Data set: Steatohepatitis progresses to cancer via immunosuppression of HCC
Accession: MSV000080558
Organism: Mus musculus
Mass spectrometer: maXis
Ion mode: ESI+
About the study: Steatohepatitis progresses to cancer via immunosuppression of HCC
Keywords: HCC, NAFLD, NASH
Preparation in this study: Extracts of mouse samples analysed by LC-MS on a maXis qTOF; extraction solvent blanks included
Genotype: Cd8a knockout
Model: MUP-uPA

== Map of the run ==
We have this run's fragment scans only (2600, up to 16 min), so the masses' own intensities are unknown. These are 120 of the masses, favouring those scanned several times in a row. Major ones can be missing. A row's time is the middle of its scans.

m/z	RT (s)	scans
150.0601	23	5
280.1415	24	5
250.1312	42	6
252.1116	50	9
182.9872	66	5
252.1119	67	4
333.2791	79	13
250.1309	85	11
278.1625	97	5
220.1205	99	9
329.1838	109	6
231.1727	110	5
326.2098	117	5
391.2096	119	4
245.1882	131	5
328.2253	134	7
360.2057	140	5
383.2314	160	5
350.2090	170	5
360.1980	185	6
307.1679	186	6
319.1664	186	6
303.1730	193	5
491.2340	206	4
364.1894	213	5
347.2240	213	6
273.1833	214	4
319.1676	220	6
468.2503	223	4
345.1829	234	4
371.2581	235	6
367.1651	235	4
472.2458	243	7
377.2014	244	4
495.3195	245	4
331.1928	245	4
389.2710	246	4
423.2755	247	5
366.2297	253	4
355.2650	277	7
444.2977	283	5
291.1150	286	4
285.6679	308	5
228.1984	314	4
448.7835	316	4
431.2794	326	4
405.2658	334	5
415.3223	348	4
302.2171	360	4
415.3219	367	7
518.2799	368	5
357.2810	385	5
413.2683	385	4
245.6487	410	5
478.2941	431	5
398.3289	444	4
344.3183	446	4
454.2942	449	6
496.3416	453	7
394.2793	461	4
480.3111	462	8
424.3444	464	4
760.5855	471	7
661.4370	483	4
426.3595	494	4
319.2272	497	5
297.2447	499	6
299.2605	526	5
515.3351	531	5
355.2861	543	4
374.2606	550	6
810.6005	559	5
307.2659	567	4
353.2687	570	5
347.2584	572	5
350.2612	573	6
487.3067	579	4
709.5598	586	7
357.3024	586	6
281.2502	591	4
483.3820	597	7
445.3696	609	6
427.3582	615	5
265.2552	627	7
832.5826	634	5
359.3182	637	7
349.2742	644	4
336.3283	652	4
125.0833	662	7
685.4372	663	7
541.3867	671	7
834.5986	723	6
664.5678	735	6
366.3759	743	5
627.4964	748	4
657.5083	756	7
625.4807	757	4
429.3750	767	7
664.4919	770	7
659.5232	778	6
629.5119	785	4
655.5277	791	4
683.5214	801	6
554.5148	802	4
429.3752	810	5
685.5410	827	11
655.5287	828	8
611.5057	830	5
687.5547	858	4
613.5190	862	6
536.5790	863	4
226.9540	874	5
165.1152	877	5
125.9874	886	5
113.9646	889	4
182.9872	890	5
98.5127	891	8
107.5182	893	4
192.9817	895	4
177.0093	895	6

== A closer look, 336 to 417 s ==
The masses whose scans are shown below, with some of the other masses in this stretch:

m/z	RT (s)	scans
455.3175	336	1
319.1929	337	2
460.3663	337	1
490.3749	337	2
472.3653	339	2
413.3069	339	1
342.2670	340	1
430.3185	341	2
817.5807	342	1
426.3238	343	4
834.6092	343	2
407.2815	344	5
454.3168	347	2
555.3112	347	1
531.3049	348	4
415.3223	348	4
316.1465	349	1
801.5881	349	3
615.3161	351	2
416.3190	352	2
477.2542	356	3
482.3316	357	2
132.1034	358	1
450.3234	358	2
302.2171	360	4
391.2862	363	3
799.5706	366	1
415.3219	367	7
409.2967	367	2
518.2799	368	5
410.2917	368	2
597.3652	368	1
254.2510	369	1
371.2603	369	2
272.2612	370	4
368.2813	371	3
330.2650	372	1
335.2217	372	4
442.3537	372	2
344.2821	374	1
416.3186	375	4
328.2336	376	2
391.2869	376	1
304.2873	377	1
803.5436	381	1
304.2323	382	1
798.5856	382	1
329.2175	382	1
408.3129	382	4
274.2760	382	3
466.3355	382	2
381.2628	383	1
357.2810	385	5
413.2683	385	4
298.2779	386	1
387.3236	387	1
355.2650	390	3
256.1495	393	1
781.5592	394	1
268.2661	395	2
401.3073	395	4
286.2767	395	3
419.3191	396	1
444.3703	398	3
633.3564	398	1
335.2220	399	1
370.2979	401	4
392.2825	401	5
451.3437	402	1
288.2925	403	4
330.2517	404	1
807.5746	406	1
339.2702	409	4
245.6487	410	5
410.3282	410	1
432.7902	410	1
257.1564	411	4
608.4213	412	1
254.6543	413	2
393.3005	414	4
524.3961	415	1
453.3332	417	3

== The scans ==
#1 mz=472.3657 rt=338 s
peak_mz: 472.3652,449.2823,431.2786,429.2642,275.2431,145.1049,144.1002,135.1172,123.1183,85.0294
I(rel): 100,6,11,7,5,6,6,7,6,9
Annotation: [M+H]+ of CAR 19:1;O2, C26H49NO6 (rule-based lipid annotation).
Annotated peaks: 472.3652 C26H50NO6+ precursor; 144.1002 C7H14NO2+; 135.1172 C10H15+; 123.1183 C9H15+; 85.0294 C4H5O2+

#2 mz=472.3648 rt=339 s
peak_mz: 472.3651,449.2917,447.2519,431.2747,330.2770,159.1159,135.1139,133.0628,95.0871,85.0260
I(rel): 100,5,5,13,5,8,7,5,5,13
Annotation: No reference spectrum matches. Formula: undetermined. Small ions: 95.0871 C7H11+.

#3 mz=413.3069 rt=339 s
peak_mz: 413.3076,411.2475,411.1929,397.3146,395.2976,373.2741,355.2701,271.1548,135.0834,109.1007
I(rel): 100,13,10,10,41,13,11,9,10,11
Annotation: Ion formula probably C27H41O3+.

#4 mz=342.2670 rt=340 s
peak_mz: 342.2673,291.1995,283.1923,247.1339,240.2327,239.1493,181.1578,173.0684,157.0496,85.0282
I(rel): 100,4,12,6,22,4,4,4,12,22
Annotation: Ion formula probably C19H36NO4+. A better scan would help confirm this.
Annotated peaks: 342.2673 C19H36NO4+ precursor; 283.1923 C16H27O4+; 240.2327 C15H30NO+; 181.1578 C12H21O+; 157.0496 C7H9O4+; 85.0282 C4H5O2+

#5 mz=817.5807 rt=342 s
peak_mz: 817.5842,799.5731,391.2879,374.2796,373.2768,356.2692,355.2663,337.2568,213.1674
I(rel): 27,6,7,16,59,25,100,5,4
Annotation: Ion formula probably C48H81O10+.
Annotated peaks: 817.5842 C48H81O10+ precursor; 799.5731 C48H79O9+; 391.2879 C24H39O4+; 373.2768 C24H37O3+; 355.2663 C24H35O2+; 337.2568 C17H37O6+

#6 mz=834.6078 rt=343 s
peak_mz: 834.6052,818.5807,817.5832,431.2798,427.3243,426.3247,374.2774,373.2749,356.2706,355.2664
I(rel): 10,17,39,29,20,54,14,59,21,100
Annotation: Ion formula C48H84NO10+; adduct and structure open.
Annotated peaks: 834.6052 C48H84NO10+ precursor; 818.5807 C47H80NO10+; 817.5832 C48H81O10+; 431.2798 C26H39O5+; 426.3247 C24H44NO5+; 373.2749 C24H37O3+; 355.2664 C24H35O2+

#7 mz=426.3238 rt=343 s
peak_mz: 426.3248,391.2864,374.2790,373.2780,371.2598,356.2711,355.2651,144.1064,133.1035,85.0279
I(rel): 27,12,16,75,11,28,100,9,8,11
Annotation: Ion formula C24H44NO5+; adduct and structure open. Class: Steroids and steroid derivatives.
Annotated peaks: 391.2864 C24H39O4+; 355.2651 C24H35O2+; 85.0279 C4H5O2+

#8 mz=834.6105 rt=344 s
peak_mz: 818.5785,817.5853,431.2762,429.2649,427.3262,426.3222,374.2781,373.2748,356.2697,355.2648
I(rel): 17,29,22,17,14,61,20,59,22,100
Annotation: Ion formula C48H84NO10+; adduct and structure open. Class: Steroids and steroid derivatives.
Annotated peaks: 818.5785 C47H80NO10+; 817.5853 C48H81O10+; 426.3222 C24H44NO5+; 373.2748 C24H37O3+; 355.2648 C24H35O2+

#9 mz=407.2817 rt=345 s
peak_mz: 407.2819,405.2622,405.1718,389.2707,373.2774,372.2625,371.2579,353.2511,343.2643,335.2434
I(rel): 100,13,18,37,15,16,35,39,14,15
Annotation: Ion formula C24H39O5+; adduct and structure open. Class: Steroids and steroid derivatives.
Annotated peaks: 407.2819 C24H39O5+ precursor; 389.2707 C24H37O4+; 371.2579 C24H35O3+; 353.2511 C24H33O2+; 343.2643 C23H35O2+

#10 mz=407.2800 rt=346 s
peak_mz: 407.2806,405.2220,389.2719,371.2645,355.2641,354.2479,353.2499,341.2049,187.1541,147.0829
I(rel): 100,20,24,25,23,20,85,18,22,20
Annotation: Ion formula probably C24H39O5+.

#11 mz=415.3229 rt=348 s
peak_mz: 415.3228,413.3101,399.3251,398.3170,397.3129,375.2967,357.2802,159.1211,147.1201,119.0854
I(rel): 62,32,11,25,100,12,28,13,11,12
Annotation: Ion formula C27H43O3+; adduct and structure open. Class: Steroids and steroid derivatives.
Annotated peaks: 415.3228 C27H43O3+ precursor; 397.3129 C27H41O2+; 357.2802 C24H37O2+; 119.0854 C9H11+

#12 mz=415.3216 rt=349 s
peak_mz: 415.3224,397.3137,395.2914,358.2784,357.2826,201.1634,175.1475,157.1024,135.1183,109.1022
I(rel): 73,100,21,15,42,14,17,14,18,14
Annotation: Ion formula C27H43O3+; adduct and structure open. Class: Steroids and steroid derivatives.
Annotated peaks: 415.3224 C27H43O3+ precursor; 397.3137 C27H41O2+; 357.2826 C24H37O2+; 201.1634 C15H21+; 175.1475 C13H19+; 157.1024 C12H13+; 135.1183 C10H15+; 109.1022 C8H13+

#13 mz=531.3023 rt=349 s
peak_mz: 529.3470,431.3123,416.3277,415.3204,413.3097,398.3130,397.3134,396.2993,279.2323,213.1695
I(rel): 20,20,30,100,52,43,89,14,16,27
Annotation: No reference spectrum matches. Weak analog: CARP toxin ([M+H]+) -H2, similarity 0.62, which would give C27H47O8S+. Formula: undetermined.

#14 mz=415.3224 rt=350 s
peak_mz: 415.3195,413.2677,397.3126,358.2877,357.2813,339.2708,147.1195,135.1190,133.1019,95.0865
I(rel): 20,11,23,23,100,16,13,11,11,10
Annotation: Ion formula C27H43O3+; adduct and structure open. Class: Steroids and steroid derivatives.
Annotated peaks: 415.3195 C27H43O3+ precursor; 397.3126 C27H41O2+; 357.2813 C24H37O2+; 339.2708 C24H35O+; 133.1019 C10H13+; 95.0865 C7H11+

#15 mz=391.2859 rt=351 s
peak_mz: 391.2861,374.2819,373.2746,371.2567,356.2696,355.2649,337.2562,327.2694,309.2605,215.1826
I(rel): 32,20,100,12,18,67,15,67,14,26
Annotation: Ion formula C24H39O4+; adduct and structure open. Class: Steroids and steroid derivatives. Possibly formed in the source.
Annotated peaks: 391.2861 C24H39O4+ precursor; 373.2746 C24H37O3+; 355.2649 C24H35O2+; 337.2562 C24H33O+; 327.2694 C23H35O+; 309.2605 C23H33+

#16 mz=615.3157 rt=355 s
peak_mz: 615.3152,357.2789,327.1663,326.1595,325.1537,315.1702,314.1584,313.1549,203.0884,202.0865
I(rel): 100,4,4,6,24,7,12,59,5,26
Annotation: [M+Na]+ of C33H44N4O6; best candidate, uncertain: Urobilinogen, CCC1=C(C)C(Cc2[nH]c(Cc3[nH]c(CC4NC(=O)C(C)=C4CC)c(C)c3CCC(=O)O)c(CCC(=O)O)c2C)NC1=O. Class: Tetrapyrroles and derivatives.
Chance of each structure for C33H44N4O6 [M+Na]+: Urobilinogen, CCC1=C(C)C(Cc2[nH]c(Cc3[nH]c(CC4NC(=O)C(C)=C4CC)c(C)c3CCC(=O)O)c(CCC(=O)O)c2C)NC1=O, p=55%; CCC1=C(C)C(Cc2[nH]c(Cc3[nH]c(CC4NC(=O)C(CC)=C4C)c(C)c3CCC(=O)O)c(CCC(=O)O)c2C)NC1=O, p=16%; something else, p=29%
Annotated peaks: 615.3152 C33H44N4NaO6+ precursor; 202.0865 C12H12NO2+

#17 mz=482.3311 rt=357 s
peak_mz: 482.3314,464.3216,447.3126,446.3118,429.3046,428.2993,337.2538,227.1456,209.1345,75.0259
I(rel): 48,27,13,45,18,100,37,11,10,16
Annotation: Tentatively CSCCNC(=O)CCC(C)C1CCC2C3C(O)CC4CC(O)CCC4(C)C3CC(O)C12C or a related isomer (C27H47NO4S, [M+H]+). Class: Steroids and steroid derivatives.
Chance of each structure for C27H47NO4S [M+H]+: CSCCNC(=O)CCC(C)C1CCC2C3C(O)CC4CC(O)CCC4(C)C3CC(O)C12C, p=41%; CSCCNC(=O)CCC(C)C1CCC2C3C(O)C(O)C4CC(O)CCC4(C)C3CCC12C, p=12%; something else, p=47%
Annotated peaks: 482.3314 C27H48NO4S+ precursor; 464.3216 C27H46NO3S+; 446.3118 C27H44NO2S+; 428.2993 C27H42NOS+; 227.1456 C13H23OS+; 75.0259 C3H7S+

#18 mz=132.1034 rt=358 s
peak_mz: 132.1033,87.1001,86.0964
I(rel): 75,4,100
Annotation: C6H14NO2+; most likely C6H13NO2 as [M+H]+. No structure assigned. A better scan would help confirm this.
Chance of each structure for C6H13NO2 [M+H]+: Isoleucine, CCC(C)C(N)C(=O)O, p=24%; Leucine, CC(C)CC(N)C(=O)O, p=4%; something else, p=72%
Annotated peaks: 132.1033 C6H14NO2+ precursor; 86.0964 C5H12N+

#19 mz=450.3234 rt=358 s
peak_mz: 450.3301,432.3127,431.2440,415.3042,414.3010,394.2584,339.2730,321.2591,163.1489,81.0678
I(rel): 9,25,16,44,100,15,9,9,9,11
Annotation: [M+H]+ of C26H43NO5; best candidate, uncertain: glycodeoxycholic acid, CC(CCC(=O)NCC(=O)O)C1CCC2C3CCC4CC(O)CCC4(C)C3CC(O)C12C. Class: Steroids and steroid derivatives.
Chance of each structure for C26H43NO5 [M+H]+: glycodeoxycholic acid, CC(CCC(=O)NCC(=O)O)C1CCC2C3CCC4CC(O)CCC4(C)C3CC(O)C12C, p=58%; Glycohyodeoxycholic acid, CC(CCC(=O)NCC(=O)O)C1CCC2C3CC(O)C4CC(O)CCC4(C)C3CCC12C, p=4%; something else, p=38%
Annotated peaks: 432.3127 C26H42NO4+; 414.3010 C26H40NO3+; 394.2584 C22H36NO5+; 321.2591 C24H33+; 163.1489 C12H19+

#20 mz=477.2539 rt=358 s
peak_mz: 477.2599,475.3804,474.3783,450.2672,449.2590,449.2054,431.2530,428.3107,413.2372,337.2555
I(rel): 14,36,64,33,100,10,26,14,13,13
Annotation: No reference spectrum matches. Formula: undetermined. Mass differences fit CO to 449.2590, CH2O2 + H2O to 413.2372.

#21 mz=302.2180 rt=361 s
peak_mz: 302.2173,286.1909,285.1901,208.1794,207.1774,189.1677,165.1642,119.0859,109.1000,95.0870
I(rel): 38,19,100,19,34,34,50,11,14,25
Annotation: Ion formula C16H32NO2S+; adduct and structure open.
Annotated peaks: 302.2173 C16H32NO2S+ precursor; 285.1901 C16H29O2S+; 189.1677 C11H25S+; 165.1642 C12H21+; 119.0859 C9H11+; 109.1000 C8H13+; 95.0870 C7H11+

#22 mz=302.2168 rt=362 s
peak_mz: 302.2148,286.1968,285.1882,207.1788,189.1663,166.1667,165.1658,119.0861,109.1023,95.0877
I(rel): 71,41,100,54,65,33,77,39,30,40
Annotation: Ion formula probably C16H32NO2S+. A better scan would help confirm this.

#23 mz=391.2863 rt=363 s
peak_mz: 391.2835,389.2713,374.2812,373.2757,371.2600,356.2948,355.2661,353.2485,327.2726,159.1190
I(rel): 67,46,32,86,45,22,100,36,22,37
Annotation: Ion formula C24H39O4+; adduct and structure open. Class: Steroids and steroid derivatives.
Annotated peaks: 391.2835 C24H39O4+ precursor; 373.2757 C24H37O3+; 355.2661 C24H35O2+

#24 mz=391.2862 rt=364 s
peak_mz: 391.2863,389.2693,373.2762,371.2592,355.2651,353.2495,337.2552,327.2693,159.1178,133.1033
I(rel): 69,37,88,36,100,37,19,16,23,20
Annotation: Ion formula C24H39O4+; adduct and structure open. Class: Steroids and steroid derivatives.
Annotated peaks: 391.2863 C24H39O4+ precursor; 373.2762 C24H37O3+; 355.2651 C24H35O2+; 337.2552 C24H33O+; 327.2693 C23H35O+; 159.1178 C12H15+

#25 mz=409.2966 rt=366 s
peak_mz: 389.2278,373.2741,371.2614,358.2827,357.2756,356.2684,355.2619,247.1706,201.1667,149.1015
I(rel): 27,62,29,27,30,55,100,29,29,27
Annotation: Ion formula C24H41O5+; adduct and structure open.

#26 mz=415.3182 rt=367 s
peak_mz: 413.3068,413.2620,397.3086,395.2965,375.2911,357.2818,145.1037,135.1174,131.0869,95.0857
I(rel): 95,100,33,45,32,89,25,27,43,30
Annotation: Ion formula probably C27H43O3+. A better scan would help confirm this.

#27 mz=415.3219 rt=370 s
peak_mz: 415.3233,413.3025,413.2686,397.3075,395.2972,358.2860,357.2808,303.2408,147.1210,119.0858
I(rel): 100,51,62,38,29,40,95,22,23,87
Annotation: Ion formula C27H43O3+; adduct and structure open.
Annotated peaks: 415.3233 C27H43O3+ precursor; 397.3075 C27H41O2+; 357.2808 C24H37O2+; 119.0858 C9H11+

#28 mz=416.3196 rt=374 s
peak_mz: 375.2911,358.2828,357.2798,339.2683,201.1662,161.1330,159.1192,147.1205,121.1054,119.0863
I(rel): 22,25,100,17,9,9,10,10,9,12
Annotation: Ion formula C26H42NO3+; adduct and structure open.
Annotated peaks: 375.2911 C24H39O3+; 357.2798 C24H37O2+; 339.2683 C24H35O+; 161.1330 C12H17+; 119.0863 C9H11+

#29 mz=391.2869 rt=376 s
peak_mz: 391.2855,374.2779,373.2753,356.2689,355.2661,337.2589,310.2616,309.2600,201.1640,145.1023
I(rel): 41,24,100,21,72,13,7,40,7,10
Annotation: Tentative: 12-Ketolithocholic acid (C24H38O4, [M+H]+), CC(CCC(=O)O)C1CCC2C3CCC4CC(O)CCC4(C)C3CC(=O)C12C, or a close isomer. (Lipids and lipid-like molecules > Steroids and steroid derivatives).
Annotated peaks: 391.2855 C24H39O4+ precursor; 373.2753 C24H37O3+; 355.2661 C24H35O2+; 309.2600 C23H33+; 201.1640 C15H21+; 145.1023 C11H13+

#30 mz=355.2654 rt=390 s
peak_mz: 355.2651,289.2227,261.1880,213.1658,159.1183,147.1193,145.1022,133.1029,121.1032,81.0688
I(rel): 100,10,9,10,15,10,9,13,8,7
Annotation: Ion formula C24H35O2+; adduct and structure open.
Annotated peaks: 355.2651 C24H35O2+ precursor; 213.1658 C16H21+; 159.1183 C12H15+; 145.1022 C11H13+; 133.1029 C10H13+; 81.0688 C6H9+

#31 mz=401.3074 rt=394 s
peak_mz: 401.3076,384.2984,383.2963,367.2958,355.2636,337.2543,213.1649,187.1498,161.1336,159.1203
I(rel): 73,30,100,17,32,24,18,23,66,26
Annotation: Ion formula C26H41O3+; adduct and structure open. Class: Steroids and steroid derivatives.
Annotated peaks: 401.3076 C26H41O3+ precursor; 383.2963 C26H39O2+; 355.2636 C24H35O2+; 337.2543 C24H33O+; 213.1649 C16H21+; 187.1498 C14H19+; 161.1336 C12H17+

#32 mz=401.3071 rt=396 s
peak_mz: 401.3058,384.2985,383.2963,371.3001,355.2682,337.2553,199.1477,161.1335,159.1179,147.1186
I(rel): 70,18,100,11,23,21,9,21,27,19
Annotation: Ion formula C26H41O3+; adduct and structure open. Class: Steroids and steroid derivatives.
Annotated peaks: 401.3058 C26H41O3+ precursor; 383.2963 C26H39O2+; 337.2553 C24H33O+; 199.1477 C15H19+; 161.1335 C12H17+; 159.1179 C12H15+; 147.1186 C11H15+

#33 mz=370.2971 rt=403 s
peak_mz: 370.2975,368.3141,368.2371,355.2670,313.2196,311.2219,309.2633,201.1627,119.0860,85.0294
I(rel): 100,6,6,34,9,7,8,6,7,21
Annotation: Ion formula C21H40NO4+; adduct and structure open. A better scan would help confirm this.

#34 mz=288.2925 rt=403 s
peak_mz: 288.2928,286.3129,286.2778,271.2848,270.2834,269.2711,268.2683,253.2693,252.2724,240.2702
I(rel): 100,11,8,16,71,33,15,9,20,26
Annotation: Ion formula C17H38NO2+; adduct and structure open. A better scan would help confirm this.

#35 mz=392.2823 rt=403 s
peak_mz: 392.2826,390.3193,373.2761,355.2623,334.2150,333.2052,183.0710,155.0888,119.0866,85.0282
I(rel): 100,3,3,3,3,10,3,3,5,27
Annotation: Ion formula probably C23H38NO4+.
Annotated peaks: 392.2826 C23H38NO4+ precursor; 333.2052 C20H29O4+; 119.0866 C9H11+; 85.0282 C4H5O2+

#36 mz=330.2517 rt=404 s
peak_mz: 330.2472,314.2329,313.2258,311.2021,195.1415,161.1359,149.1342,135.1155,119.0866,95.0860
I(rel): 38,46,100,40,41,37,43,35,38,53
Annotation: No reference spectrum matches. Formula candidates: C20H32N3O+, score 0.29; C18H33N3NaO+, score 0.09. Mass differences fit NH3 to 313.2258. Small ions: 149.1342 C11H17+, 95.0860 C7H11+.

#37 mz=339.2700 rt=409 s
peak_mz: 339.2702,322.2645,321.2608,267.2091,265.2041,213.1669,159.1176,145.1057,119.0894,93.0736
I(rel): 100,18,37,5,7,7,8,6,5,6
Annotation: Ion formula probably C24H35O+.
Annotated peaks: 339.2702 C24H35O+ precursor; 321.2608 C24H33+; 267.2091 C20H27+; 159.1176 C12H15+

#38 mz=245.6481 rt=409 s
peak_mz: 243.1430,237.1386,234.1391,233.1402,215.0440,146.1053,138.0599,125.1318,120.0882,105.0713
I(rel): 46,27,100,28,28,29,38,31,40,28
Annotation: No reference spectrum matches. Formula: undetermined.

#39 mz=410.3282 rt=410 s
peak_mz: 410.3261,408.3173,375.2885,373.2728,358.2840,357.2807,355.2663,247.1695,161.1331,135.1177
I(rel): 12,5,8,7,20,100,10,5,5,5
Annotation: Likely ChenoDeoxyCholic acid, CC(CCC(=O)O)C1CCC2C3C(O)CC4CC(O)CCC4(C)C3CCC12C or a close isomer (C24H40O4, [M+NH4]+). Class: Steroids and steroid derivatives.
Annotated peaks: 410.3261 C24H44NO4+ precursor; 375.2885 C24H39O3+; 357.2807 C24H37O2+; 161.1331 C12H17+; 135.1177 C10H15+

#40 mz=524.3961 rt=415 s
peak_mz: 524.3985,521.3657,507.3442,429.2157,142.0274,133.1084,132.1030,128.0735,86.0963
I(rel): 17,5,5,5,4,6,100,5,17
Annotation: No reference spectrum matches. Formula candidates: C30H54NO6+, score 0.25. Small ions: 86.0963 C5H12N+.

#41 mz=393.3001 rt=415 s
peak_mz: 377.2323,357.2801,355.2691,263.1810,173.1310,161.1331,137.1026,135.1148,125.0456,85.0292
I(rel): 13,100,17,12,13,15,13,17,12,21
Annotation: Elutes with scan 39, and together they fit one molecule, C24H40O4, as [M+NH4]+ there and [M+H]+ here. That would make the ion C24H41O4+.
Chance of each structure for C24H40O4 [M+H]+: Hyodeoxycholic acid, CC(CCC(=O)O)C1CCC2C3CC(O)C4CC(O)CCC4(C)C3CCC12C, p=7%; Deoxycholic acid, CC(CCC(=O)O)C1CCC2C3CCC4CC(O)CCC4(C)C3CC(O)C12C, p=5%; something else, p=88%
Annotated peaks: 357.2801 C24H37O2+; 173.1310 C13H17+; 161.1331 C12H17+; 135.1148 C10H15+; 85.0292 C4H5O2+

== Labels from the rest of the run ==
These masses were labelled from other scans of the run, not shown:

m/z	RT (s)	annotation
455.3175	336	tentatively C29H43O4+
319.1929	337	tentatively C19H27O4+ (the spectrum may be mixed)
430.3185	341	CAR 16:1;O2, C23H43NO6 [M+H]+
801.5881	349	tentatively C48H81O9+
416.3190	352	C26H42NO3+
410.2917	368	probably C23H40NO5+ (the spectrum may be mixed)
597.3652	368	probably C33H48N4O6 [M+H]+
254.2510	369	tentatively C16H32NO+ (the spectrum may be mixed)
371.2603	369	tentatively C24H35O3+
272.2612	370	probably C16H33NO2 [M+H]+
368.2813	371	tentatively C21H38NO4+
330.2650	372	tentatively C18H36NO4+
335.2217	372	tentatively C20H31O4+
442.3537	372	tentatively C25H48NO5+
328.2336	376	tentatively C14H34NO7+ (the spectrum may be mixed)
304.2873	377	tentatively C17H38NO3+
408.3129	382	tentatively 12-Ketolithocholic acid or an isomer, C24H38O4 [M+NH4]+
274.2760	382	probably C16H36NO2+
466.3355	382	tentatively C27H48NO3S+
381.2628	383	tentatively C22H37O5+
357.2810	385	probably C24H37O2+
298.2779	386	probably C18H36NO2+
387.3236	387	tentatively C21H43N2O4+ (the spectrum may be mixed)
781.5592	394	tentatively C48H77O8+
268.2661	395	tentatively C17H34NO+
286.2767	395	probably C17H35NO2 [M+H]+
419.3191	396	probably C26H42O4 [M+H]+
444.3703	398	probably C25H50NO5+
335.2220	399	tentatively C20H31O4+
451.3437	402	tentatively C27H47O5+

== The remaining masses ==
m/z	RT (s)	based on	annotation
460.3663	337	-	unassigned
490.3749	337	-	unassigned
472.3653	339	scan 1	CAR 19:1;O2, C26H49NO6 [M+H]+
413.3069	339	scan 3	tentatively C27H41O3+
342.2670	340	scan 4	tentatively C19H36NO4+
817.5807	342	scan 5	tentatively C48H81O10+
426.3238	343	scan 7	C24H44NO5+
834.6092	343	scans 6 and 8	C48H84NO10+
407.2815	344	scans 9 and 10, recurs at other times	C24H39O5+ (perhaps background, or a peak's tail)
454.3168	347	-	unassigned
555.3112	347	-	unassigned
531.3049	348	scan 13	unassigned
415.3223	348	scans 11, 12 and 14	C27H43O3+
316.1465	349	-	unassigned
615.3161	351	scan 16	tentatively Urobilinogen, C33H44N4O6 [M+Na]+
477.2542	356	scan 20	unassigned
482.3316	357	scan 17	tentatively CSCCNC(=O)CCC(C)C1CCC2C3C(O)CC4CC(O)CCC4(C)C3CC(O)C12C or an isomer, C27H47NO4S [M+H]+
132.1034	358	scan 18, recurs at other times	probably C6H13NO2 [M+H]+ (perhaps background, or a peak's tail)
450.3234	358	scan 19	tentatively glycodeoxycholic acid, C26H43NO5 [M+H]+
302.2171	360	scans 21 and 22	C16H32NO2S+
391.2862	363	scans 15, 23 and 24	C24H39O4+
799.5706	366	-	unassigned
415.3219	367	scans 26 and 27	tentatively C27H43O3+
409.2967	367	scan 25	probably C24H41O5+
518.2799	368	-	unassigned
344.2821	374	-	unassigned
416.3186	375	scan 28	C26H42NO3+
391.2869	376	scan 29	tentatively 12-Ketolithocholic acid or an isomer, C24H38O4 [M+H]+
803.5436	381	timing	probably [2M+Na]+ of the molecule that gives 391.2869 (tentatively 12-Ketolithocholic acid or an isomer)
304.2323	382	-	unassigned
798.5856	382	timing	probably [2M+NH4]+ of the molecule that gives 408.3129 (tentatively 12-Ketolithocholic acid or an isomer)
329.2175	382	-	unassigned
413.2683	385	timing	probably [M+Na]+ of the molecule that gives 408.3129 (tentatively 12-Ketolithocholic acid or an isomer)
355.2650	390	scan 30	C24H35O2+
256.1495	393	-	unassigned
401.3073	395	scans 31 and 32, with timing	probably [M+H-H2O]+ of the molecule that gives 419.3191 (C26H42O4)
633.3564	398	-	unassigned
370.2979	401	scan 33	probably C21H40NO4+
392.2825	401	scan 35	tentatively C23H38NO4+
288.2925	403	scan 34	probably C17H38NO2+
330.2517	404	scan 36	unassigned
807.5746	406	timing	probably [2M+Na]+ of the molecule that gives 410.3282 (likely ChenoDeoxyCholic acid or an isomer)
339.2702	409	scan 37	tentatively C24H35O+
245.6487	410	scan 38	unassigned
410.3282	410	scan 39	likely ChenoDeoxyCholic acid or an isomer, C24H40O4 [M+NH4]+
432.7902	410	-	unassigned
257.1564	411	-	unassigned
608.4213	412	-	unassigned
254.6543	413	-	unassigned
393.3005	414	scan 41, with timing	probably [M+H]+ of the molecule that gives 410.3282 (likely ChenoDeoxyCholic acid or an isomer)
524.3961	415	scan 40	unassigned
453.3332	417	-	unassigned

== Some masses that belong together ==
- At 376 s, 2 masses probably come from one molecule, tentatively 12-Ketolithocholic acid or an isomer (C24H38O4): 391.2869 [M+H]+ and 803.5436 [2M+Na]+.
- At 382 s, 3 masses probably come from one molecule, tentatively 12-Ketolithocholic acid or an isomer (C24H38O4): 408.3129 [M+NH4]+, 413.2683 [M+Na]+ and 798.5856 [2M+NH4]+.
- At 396 s, 2 masses probably come from one molecule, C26H42O4: 419.3191 [M+H]+ and 401.3073 [M+H-H2O]+.
- At 410 s, 3 masses probably come from one molecule, likely ChenoDeoxyCholic acid or an isomer (C24H40O4): 410.3282 [M+NH4]+, 393.3005 [M+H]+ and 807.5746 [2M+Na]+.